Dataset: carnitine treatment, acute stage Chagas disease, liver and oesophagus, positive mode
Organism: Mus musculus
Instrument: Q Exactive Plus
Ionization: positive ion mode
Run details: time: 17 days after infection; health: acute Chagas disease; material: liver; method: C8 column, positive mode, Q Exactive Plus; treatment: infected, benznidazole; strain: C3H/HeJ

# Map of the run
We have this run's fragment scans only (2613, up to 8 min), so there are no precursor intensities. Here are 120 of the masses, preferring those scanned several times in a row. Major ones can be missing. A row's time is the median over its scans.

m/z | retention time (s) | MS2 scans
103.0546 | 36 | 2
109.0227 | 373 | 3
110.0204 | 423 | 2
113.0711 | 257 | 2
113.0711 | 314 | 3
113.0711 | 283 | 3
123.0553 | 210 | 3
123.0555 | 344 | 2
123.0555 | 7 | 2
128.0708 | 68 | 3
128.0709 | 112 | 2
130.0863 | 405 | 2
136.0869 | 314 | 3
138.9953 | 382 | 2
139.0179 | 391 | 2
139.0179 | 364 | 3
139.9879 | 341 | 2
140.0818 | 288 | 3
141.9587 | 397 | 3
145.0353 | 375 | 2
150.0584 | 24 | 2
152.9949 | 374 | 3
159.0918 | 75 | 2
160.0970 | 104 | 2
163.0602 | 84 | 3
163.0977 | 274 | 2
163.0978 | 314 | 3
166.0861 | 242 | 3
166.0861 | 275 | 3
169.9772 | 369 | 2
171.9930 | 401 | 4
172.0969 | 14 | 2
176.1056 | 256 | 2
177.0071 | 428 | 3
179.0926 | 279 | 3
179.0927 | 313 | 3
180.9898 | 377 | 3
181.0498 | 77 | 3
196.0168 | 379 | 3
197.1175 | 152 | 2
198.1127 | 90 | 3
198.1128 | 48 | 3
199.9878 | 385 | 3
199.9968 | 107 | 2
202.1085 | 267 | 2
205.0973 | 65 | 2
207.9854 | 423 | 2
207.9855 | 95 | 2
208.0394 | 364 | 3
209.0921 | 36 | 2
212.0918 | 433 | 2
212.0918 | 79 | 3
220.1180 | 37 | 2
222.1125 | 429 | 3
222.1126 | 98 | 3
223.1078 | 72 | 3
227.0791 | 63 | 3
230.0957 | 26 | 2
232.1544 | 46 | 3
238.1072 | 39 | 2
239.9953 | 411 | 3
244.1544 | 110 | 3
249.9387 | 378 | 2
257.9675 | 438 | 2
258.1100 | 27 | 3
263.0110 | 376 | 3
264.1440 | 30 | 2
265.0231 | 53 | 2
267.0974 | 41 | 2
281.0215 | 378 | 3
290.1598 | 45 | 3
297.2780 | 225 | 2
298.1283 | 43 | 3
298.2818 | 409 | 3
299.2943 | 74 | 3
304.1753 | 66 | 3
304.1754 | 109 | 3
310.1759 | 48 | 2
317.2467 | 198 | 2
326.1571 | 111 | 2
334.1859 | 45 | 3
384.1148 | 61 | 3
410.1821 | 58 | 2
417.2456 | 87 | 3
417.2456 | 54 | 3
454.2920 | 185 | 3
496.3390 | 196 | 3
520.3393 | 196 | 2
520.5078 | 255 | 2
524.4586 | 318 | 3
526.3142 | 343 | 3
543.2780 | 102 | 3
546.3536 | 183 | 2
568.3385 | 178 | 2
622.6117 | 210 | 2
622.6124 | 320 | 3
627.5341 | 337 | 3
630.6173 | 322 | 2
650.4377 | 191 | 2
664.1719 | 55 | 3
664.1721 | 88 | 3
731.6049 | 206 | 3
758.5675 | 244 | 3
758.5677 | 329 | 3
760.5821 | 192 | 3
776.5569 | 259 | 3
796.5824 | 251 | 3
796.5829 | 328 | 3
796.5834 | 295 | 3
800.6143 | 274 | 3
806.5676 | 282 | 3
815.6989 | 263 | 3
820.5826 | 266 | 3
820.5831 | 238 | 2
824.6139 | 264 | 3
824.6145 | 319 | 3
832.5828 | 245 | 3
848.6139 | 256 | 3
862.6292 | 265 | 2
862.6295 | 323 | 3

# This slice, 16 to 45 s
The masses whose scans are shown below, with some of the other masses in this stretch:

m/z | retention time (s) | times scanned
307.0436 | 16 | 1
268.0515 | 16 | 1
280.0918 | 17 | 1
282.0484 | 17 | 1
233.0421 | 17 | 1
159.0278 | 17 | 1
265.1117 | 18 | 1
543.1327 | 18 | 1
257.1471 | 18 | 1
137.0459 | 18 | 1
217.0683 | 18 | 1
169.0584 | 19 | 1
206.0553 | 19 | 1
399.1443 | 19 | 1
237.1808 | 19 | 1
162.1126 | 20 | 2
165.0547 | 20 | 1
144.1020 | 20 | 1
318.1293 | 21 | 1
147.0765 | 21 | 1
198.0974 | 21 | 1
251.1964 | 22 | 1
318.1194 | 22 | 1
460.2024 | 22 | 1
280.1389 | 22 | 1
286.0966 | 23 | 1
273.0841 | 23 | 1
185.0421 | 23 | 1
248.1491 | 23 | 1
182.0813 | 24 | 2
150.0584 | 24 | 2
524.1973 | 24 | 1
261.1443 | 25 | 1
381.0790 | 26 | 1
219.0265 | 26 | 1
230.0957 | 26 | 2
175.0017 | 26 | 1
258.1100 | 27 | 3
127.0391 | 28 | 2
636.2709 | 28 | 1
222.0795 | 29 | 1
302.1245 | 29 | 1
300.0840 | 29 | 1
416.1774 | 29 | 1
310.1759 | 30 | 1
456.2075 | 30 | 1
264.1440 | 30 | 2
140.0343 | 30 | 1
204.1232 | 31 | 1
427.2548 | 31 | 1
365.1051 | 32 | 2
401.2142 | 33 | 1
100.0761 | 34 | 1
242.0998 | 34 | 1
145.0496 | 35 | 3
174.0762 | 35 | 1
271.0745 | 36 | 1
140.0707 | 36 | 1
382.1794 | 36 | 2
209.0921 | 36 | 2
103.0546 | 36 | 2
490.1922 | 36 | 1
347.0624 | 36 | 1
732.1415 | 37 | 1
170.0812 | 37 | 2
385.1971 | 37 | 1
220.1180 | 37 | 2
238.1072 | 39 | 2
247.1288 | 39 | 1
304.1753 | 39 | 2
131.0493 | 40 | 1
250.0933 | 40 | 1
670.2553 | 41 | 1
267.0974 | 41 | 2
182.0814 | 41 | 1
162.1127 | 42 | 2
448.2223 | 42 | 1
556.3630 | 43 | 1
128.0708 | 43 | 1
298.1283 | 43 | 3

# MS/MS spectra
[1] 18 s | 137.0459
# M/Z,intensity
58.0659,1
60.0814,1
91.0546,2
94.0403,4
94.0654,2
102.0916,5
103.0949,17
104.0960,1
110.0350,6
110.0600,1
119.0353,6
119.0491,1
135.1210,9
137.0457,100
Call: Neutral losses: H2O to 119.0353, HCN to 110.0350, HNCO to 94.0403. The ion is C5H5N4O+.

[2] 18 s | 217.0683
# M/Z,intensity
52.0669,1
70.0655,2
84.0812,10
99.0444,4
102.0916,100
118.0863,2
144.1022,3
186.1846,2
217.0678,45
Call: Ion formula probably C7H14NaO6+. A better scan would help confirm this. Much of the strong signal is not assigned to this ion.

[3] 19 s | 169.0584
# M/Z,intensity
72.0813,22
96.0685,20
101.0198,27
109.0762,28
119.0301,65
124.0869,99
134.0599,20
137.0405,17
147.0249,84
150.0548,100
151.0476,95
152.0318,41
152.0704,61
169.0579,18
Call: Neutral losses: NH3 to 152.0318, H2O to 151.0476. Ion formula probably C5H10N2NaO3+. Much of the strong signal is not assigned to this ion.

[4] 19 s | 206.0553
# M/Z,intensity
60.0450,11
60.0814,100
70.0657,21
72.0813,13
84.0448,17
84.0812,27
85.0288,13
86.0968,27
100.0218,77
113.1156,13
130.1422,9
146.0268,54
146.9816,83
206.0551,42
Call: Neutral losses: C3H9N to 146.9816. [M+Na]+ of C5H14NO4P; best candidate, uncertain: Phosphocholine, C[N+](C)(C)CCOP(=O)([O-])O. A better scan would help confirm this. Confidence 0.66.
Possible structures for C5H14NO4P [M+Na]+ (probability): Phosphocholine, C[N+](C)(C)CCOP(=O)([O-])O (0.66); none of these (0.34)

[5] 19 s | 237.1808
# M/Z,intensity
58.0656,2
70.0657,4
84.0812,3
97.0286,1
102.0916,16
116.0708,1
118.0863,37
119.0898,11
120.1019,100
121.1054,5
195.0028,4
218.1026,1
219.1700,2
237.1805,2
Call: Ion formula probably C10H25N2O4+. The call may need more than this one scan. Confidence 0.79.

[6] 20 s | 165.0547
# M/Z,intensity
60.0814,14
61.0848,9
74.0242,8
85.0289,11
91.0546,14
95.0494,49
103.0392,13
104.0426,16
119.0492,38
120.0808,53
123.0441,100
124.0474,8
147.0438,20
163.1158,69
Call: Neutral losses: H2O to 147.0438, C2H2O to 123.0441, CH2O2 to 119.0492, C2H2O3 to 91.0546. Fragments with one fitting formula: 95.0494 C6H7O+, 91.0546 C7H7+, 85.0289 C4H5O2+, 60.0814 C3H10N+. Formula: undetermined. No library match.

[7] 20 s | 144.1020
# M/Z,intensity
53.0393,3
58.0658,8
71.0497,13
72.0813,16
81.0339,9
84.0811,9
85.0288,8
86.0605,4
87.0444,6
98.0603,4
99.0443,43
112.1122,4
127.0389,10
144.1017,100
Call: Neutral losses: C2H7N to 99.0443, C3H9N to 85.0288, C2H4O2 to 84.0811. Ion formula probably C7H14NO2+. Confidence 0.83.

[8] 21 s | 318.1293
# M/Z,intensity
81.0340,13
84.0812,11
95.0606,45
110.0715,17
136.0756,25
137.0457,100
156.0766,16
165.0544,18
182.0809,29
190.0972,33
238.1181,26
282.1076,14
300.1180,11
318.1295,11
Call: Neutral losses: C6H10O5 to 156.0766. Ion formula probably C12H20N3O7+. The call may need more than this one scan. Confidence 0.76.
Possible structures for C12H19N3O7 [M+H]+ (probability): N-(1-Deoxy-1-fructosyl)histidine, O=C(O)C(Cc1c[nH]cn1)NCC1(O)OC(CO)C(O)C1O (0.16); <small>D</small>-Fructose-<small>L</small>-histidine, O=C(O)C(Cc1cnc[nH]1)NCC(=O)C(O)C(O)C(O)CO (0.14); O=C(O)C(Cc1cnc[nH]1)NCC1(O)OCC(O)C(O)C1O (0.03); none of these (0.67)

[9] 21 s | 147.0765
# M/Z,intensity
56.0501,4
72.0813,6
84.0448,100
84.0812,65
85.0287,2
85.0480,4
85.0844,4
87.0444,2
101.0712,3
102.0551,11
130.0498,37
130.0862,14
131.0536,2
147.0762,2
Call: Neutral losses: NH3 to 130.0498, CH3NO to 102.0551. Likely Glutamine, NC(=O)CCC(N)C(=O)O (C5H10N2O3, [M+H]+). Confidence 0.89. Class: Carboxylic acids and derivatives.
Possible structures for C5H10N2O3 [M+H]+ (probability): Glutamine, NC(=O)CCC(N)C(=O)O (0.89); none of these (0.11)

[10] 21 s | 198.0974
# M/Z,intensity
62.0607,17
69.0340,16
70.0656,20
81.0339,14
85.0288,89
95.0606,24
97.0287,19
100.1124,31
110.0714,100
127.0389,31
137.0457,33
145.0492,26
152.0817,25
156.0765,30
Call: Ion formula probably C6H16NO6+. Confidence 0.71.

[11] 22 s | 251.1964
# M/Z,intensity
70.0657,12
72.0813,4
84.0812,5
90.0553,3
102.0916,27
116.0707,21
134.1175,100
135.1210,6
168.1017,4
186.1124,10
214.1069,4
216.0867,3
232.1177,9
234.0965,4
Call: Ion formula probably C11H27N2O4+. Confidence 0.65.
Possible structures for C11H23NO4 [M+NH4]+ (probability): tert-butyl N,N-bis(2-methoxyethyl)carbamate, COCCN(CCOC)C(=O)OC(C)(C)C (0.15); none of these (0.85)

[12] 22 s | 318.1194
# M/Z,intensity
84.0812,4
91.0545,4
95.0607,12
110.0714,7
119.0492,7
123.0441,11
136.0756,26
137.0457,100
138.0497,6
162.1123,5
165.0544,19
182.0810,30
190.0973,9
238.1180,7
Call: Fragments with one fitting formula: 110.0714 C5H8N3+, 95.0607 C5H7N2+. Tentative formulas, best first: C14H16N5O4+ 0.31. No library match.

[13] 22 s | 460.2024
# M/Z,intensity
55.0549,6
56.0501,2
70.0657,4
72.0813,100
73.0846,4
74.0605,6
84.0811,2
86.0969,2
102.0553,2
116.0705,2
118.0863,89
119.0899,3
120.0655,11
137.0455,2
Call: Fragments with one fitting formula: 120.0655 C4H10NO3+, 118.0863 C5H12NO2+, 74.0605 C3H8NO+, 72.0813 C4H10N+, 55.0549 C4H7+. Tentative formulas, best first: C17H34NO13+ 0.77. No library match.

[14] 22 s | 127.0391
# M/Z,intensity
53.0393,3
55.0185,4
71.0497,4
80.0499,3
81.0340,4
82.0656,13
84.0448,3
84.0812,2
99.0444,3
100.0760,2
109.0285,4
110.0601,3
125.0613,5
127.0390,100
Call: Neutral losses: H2O to 109.0285, CO to 99.0444, CH2O2 to 81.0340, C2H2O3 to 53.0393. Fragments with one fitting formula: 99.0444 C5H7O2+, 81.0340 C5H5O+, 71.0497 C4H7O+, 55.0185 C3H3O+, 53.0393 C4H5+. Formula: undetermined. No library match.

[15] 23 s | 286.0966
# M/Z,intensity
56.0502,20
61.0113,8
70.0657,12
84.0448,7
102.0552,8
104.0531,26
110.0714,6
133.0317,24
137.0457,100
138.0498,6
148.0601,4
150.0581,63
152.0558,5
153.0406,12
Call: Fragments with one fitting formula: 102.0552 C4H8NO2+, 84.0448 C4H6NO+, 70.0657 C4H8N+, 56.0502 C3H6N+. Formula: undetermined. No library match.

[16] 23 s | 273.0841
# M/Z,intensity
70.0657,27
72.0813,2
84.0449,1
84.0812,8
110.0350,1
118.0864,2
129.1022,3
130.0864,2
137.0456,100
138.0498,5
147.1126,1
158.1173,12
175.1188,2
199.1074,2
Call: Possibly a dimer of the ion at 137.0456. Fragments with one fitting formula: 84.0812 C5H10N+, 70.0657 C4H8N+. Formula: undetermined. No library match.

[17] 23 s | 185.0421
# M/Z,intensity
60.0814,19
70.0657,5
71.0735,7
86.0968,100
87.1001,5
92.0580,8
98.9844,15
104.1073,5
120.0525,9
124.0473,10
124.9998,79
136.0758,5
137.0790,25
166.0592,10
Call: Formula: undetermined. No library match.

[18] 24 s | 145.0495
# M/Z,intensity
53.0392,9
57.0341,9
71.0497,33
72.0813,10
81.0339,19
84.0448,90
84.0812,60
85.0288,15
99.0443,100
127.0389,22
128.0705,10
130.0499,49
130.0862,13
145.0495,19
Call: Neutral losses: H2O to 127.0389, CH2O2 to 99.0443, CH2O2 + H2O to 81.0339, C2H2O3 to 71.0497. Fragments with one fitting formula: 85.0288 C4H5O2+, 84.0448 C4H6NO+, 81.0339 C5H5O+, 71.0497 C4H7O+, 57.0341 C3H5O+. Formula: undetermined. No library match.

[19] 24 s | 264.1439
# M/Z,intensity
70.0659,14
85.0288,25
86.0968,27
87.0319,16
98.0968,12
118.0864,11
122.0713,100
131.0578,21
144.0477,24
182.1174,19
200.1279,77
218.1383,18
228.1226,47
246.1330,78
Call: Neutral losses: H2O to 246.1330, 2 H2O to 228.1226, CH2O2 to 218.1383, CH2O2 + H2O to 200.1279. Ion C11H22NO6+, likely [M+H]+ of C11H21NO6; structure open. Confidence 0.96. Class: Carboxylic acids and derivatives.
Possible structures for C11H21NO6 [M+H]+ (probability): CC(C)CC(NCC(=O)C(O)C(O)CO)C(=O)O (0.19); CC(C)CC(NCC1(O)OCC(O)C1O)C(=O)O (in silico) (0.06); none of these (0.75)

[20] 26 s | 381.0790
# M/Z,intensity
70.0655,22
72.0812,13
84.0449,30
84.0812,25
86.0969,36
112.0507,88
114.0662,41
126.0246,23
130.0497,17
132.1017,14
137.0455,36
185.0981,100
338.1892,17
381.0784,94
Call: Fragments with one fitting formula: 114.0662 C4H8N3O+, 112.0507 C4H6N3O+, 86.0969 C5H12N+, 84.0812 C5H10N+, 84.0449 C4H6NO+. Tentative formulas, best first: C14H17N6O3S2+ 0.12. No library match.

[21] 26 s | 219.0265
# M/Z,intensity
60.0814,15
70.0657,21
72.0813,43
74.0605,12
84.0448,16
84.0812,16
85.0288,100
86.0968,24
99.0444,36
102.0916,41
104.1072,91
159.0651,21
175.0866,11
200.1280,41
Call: Fragments with one fitting formula: 99.0444 C5H7O2+, 85.0288 C4H5O2+, 84.0448 C4H6NO+, 74.0605 C3H8NO+, 70.0657 C4H8N+. Formula: undetermined. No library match.

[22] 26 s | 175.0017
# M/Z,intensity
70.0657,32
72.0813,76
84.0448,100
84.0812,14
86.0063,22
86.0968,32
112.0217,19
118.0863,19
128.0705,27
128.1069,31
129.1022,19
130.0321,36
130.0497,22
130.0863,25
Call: Formula: undetermined. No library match.

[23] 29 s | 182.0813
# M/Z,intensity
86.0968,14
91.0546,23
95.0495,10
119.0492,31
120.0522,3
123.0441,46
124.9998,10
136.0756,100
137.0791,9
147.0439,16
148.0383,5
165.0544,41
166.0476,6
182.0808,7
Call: Tyrosine, C9H11NO3, [M+H]+, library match (level 2). SMILES NC(Cc1ccc(O)cc1)C(=O)O. (Organic acids and derivatives > Carboxylic acids and derivatives)

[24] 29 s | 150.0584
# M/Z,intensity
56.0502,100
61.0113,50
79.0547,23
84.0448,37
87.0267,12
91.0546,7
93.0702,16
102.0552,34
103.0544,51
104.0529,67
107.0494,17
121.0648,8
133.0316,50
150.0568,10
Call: Neutral losses: NH3 to 133.0316, CH2O2 to 104.0529, CH4S to 102.0552. Likely Methionine, CSCCC(N)C(=O)O (C5H11NO2S, [M+H]+). Confidence 0.82. Class: Carboxylic acids and derivatives.
Possible structures for C5H11NO2S [M+H]+ (probability): Methionine, CSCCC(N)C(=O)O (0.82); none of these (0.18)

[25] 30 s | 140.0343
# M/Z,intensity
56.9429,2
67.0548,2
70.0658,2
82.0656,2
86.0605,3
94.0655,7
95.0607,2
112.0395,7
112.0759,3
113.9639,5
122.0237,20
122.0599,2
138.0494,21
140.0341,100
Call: Neutral losses: H2O to 122.0237, CO to 112.0395. Fragments with one fitting formula: 112.0395 C5H6NO2+. Formula: undetermined. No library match.

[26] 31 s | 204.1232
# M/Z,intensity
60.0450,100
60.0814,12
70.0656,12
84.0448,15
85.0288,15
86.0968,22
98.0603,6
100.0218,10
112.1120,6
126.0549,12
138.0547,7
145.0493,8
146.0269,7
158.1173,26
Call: Neutral losses: CH2O2 to 158.1173. The ion is C9H18NO4+. A better scan would help confirm this. Confidence 0.96.

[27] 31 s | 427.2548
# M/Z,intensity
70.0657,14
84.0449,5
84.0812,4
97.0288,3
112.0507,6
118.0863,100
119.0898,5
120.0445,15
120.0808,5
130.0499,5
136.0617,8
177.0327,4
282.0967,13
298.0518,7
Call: Fragments with one fitting formula: 118.0863 C5H12NO2+, 70.0657 C4H8N+. Formula: undetermined. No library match.

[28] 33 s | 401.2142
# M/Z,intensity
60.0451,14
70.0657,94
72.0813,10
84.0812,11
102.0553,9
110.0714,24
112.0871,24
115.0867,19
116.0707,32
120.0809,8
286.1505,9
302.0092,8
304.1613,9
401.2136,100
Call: Ion C16H29N6O6+, likely [M+H]+ of C16H28N6O6; structure open. Confidence 0.87.

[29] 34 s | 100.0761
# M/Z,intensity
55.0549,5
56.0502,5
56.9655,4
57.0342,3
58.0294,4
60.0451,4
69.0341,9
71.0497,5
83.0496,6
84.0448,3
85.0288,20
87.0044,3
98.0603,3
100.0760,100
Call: Neutral losses: NH3 to 83.0496, CH5N to 69.0341, C3H6 to 58.0294, CH3NO to 55.0549. The ion is C5H10NO+. Confidence 0.92.

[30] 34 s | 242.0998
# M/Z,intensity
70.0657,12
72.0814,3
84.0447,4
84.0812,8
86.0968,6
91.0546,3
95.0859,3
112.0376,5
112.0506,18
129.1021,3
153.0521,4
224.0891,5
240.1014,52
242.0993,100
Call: Neutral losses: H2O to 224.0891. Ion formula probably C9H17NNaO5+. Confidence 0.71.
Possible structures for C9H17NO5 [M+Na]+ (probability): pantothenic acid, CC(C)(CO)C(O)C(=O)NCCC(=O)O (0.17); none of these (0.83)

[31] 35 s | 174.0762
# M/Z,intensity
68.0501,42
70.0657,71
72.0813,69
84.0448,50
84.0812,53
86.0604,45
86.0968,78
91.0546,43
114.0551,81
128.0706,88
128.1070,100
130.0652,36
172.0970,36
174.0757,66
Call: Neutral losses: CH2O2 to 128.0706, C2H4O2 to 114.0551. The ion is C7H12NO4+. Confidence 0.99.

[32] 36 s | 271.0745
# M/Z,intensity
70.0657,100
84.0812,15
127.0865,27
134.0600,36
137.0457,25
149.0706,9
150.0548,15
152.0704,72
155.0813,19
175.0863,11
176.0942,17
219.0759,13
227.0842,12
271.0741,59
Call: Fragments with one fitting formula: 84.0812 C5H10N+, 70.0657 C4H8N+. Tentative formulas, best first: C11H15N2O4S+ 0.60. The first would be C11H14N2O4S as [M+H]+. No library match.

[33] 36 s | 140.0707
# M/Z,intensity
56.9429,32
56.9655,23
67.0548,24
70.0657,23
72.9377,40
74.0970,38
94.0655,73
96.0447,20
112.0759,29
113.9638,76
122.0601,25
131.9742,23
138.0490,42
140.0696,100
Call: Neutral losses: H2O to 122.0601, CO to 112.0759, CH2O2 to 94.0655. Ion formula probably C7H10NO2+. A better scan would help confirm this. Confidence 0.78.

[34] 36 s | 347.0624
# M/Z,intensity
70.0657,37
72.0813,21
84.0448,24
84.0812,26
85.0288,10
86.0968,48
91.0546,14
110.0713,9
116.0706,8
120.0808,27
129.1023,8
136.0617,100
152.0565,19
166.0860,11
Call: Fragments with one fitting formula: 120.0808 C8H10N+, 86.0968 C5H12N+, 84.0812 C5H10N+, 84.0448 C4H6NO+, 70.0657 C4H8N+. Tentative formulas, best first: C10H17N2NaO8P+ 0.30. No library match.

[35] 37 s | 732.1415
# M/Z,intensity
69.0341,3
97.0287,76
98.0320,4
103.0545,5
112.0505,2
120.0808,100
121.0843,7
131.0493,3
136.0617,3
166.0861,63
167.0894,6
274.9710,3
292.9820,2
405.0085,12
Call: Fragments with one fitting formula: 120.0808 C8H10N+, 103.0545 C8H7+, 97.0287 C5H5O2+. Formula: undetermined. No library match.

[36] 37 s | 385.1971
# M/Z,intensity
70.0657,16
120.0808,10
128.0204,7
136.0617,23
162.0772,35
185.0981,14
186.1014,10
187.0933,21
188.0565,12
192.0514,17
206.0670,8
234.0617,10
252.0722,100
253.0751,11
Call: Fragments with one fitting formula: 120.0808 C8H10N+, 70.0657 C4H8N+. Formula: undetermined. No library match.

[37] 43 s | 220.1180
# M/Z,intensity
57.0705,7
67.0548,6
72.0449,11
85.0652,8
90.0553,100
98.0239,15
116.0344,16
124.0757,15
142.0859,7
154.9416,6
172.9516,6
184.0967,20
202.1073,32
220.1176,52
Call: C9H17NO5, seen as [M+H]+. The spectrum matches pantothenic acid, CC(C)(CO)C(O)C(=O)NCCC(=O)O (MSI level 2). Belongs to Organic oxygen compounds > Organooxygen compounds.

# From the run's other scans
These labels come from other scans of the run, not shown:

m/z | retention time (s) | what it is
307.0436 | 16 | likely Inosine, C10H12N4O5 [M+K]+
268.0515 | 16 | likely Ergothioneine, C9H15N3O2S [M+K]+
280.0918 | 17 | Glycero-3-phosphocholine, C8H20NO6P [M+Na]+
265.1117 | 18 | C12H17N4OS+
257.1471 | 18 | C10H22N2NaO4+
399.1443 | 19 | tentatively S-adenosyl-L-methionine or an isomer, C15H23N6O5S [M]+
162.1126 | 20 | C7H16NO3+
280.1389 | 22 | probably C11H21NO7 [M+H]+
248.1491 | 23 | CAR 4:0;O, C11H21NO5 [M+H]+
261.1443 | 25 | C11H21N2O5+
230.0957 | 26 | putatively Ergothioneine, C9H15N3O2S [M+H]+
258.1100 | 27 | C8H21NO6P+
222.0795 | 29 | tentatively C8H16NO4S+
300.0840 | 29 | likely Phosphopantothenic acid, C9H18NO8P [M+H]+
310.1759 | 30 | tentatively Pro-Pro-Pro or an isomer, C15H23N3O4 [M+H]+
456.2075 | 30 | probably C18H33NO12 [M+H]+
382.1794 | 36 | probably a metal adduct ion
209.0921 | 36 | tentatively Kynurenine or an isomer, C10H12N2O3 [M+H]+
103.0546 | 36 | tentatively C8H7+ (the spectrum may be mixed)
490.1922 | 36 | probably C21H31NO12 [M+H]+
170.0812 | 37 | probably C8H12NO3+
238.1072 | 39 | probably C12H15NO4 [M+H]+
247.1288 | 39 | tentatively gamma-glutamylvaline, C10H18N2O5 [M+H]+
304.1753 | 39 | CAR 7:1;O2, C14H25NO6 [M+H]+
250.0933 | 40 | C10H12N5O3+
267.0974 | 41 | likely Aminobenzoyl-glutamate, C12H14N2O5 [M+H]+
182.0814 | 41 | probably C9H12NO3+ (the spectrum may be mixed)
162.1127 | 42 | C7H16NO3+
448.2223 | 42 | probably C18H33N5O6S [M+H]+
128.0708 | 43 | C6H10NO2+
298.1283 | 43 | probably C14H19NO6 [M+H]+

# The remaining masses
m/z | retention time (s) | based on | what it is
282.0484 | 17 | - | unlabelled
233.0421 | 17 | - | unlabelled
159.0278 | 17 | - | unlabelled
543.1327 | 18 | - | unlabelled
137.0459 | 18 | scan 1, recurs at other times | probably C5H5N4O+ (perhaps background, or a peak's tail)
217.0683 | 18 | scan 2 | tentatively C7H14NaO6+ (the spectrum may be mixed)
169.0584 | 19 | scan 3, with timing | probably [M+Na]+ of the molecule that gives 147.0765 (likely Glutamine)
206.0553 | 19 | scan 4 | tentatively Phosphocholine, C5H14NO4P [M+Na]+
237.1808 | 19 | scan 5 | tentatively C10H25N2O4+
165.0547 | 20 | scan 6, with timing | probably [M+H-NH3]+ of the molecule that gives 182.0813 (putatively Tyrosine)
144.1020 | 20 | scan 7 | tentatively C7H14NO2+
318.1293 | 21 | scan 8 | tentatively C12H20N3O7+
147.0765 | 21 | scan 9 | likely Glutamine, C5H10N2O3 [M+H]+
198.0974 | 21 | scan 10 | tentatively C6H16NO6+
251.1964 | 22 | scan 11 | tentatively C11H27N2O4+
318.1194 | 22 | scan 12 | unlabelled
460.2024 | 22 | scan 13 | unlabelled
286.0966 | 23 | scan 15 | unlabelled
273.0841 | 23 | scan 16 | unlabelled
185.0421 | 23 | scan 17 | unlabelled
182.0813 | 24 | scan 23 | putatively Tyrosine, C9H11NO3 [M+H]+
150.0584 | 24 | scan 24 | likely Methionine, C5H11NO2S [M+H]+
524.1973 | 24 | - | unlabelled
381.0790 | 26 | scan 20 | unlabelled
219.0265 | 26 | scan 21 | unlabelled
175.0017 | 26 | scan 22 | unlabelled
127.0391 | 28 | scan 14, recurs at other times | unlabelled (perhaps background, or a peak's tail)
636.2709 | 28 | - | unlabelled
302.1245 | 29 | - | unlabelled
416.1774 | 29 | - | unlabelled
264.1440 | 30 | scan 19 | probably C11H21NO6 [M+H]+
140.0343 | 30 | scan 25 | unlabelled
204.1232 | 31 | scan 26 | probably C9H18NO4+
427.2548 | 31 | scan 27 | unlabelled
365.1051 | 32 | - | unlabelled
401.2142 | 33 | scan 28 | probably C16H28N6O6 [M+H]+
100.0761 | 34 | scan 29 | C5H10NO+
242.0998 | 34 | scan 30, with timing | probably [M+Na]+ of the molecule that gives 220.1180 (putatively pantothenic acid)
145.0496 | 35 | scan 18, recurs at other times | unlabelled (perhaps background, or a peak's tail)
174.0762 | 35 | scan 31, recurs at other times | C7H12NO4+ (perhaps background, or a peak's tail)
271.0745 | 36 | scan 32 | unlabelled
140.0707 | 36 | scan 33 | tentatively C7H10NO2+
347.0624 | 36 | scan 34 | unlabelled
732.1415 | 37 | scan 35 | unlabelled
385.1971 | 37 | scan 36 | unlabelled
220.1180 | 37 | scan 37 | putatively pantothenic acid, C9H17NO5 [M+H]+
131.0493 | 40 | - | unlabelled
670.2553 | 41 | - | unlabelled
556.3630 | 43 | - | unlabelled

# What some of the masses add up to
- At 21 s, 2 masses probably come from one molecule, likely Glutamine (C5H10N2O3): 147.0765 [M+H]+ and 169.0584 [M+Na]+.
- At 24 s, 2 masses probably come from one molecule, putatively Tyrosine (C9H11NO3): 182.0813 [M+H]+ and 165.0547 [M+H-NH3]+.
- At 37 s, 2 masses probably come from one molecule, putatively pantothenic acid (C9H17NO5): 220.1180 [M+H]+ and 242.0998 [M+Na]+.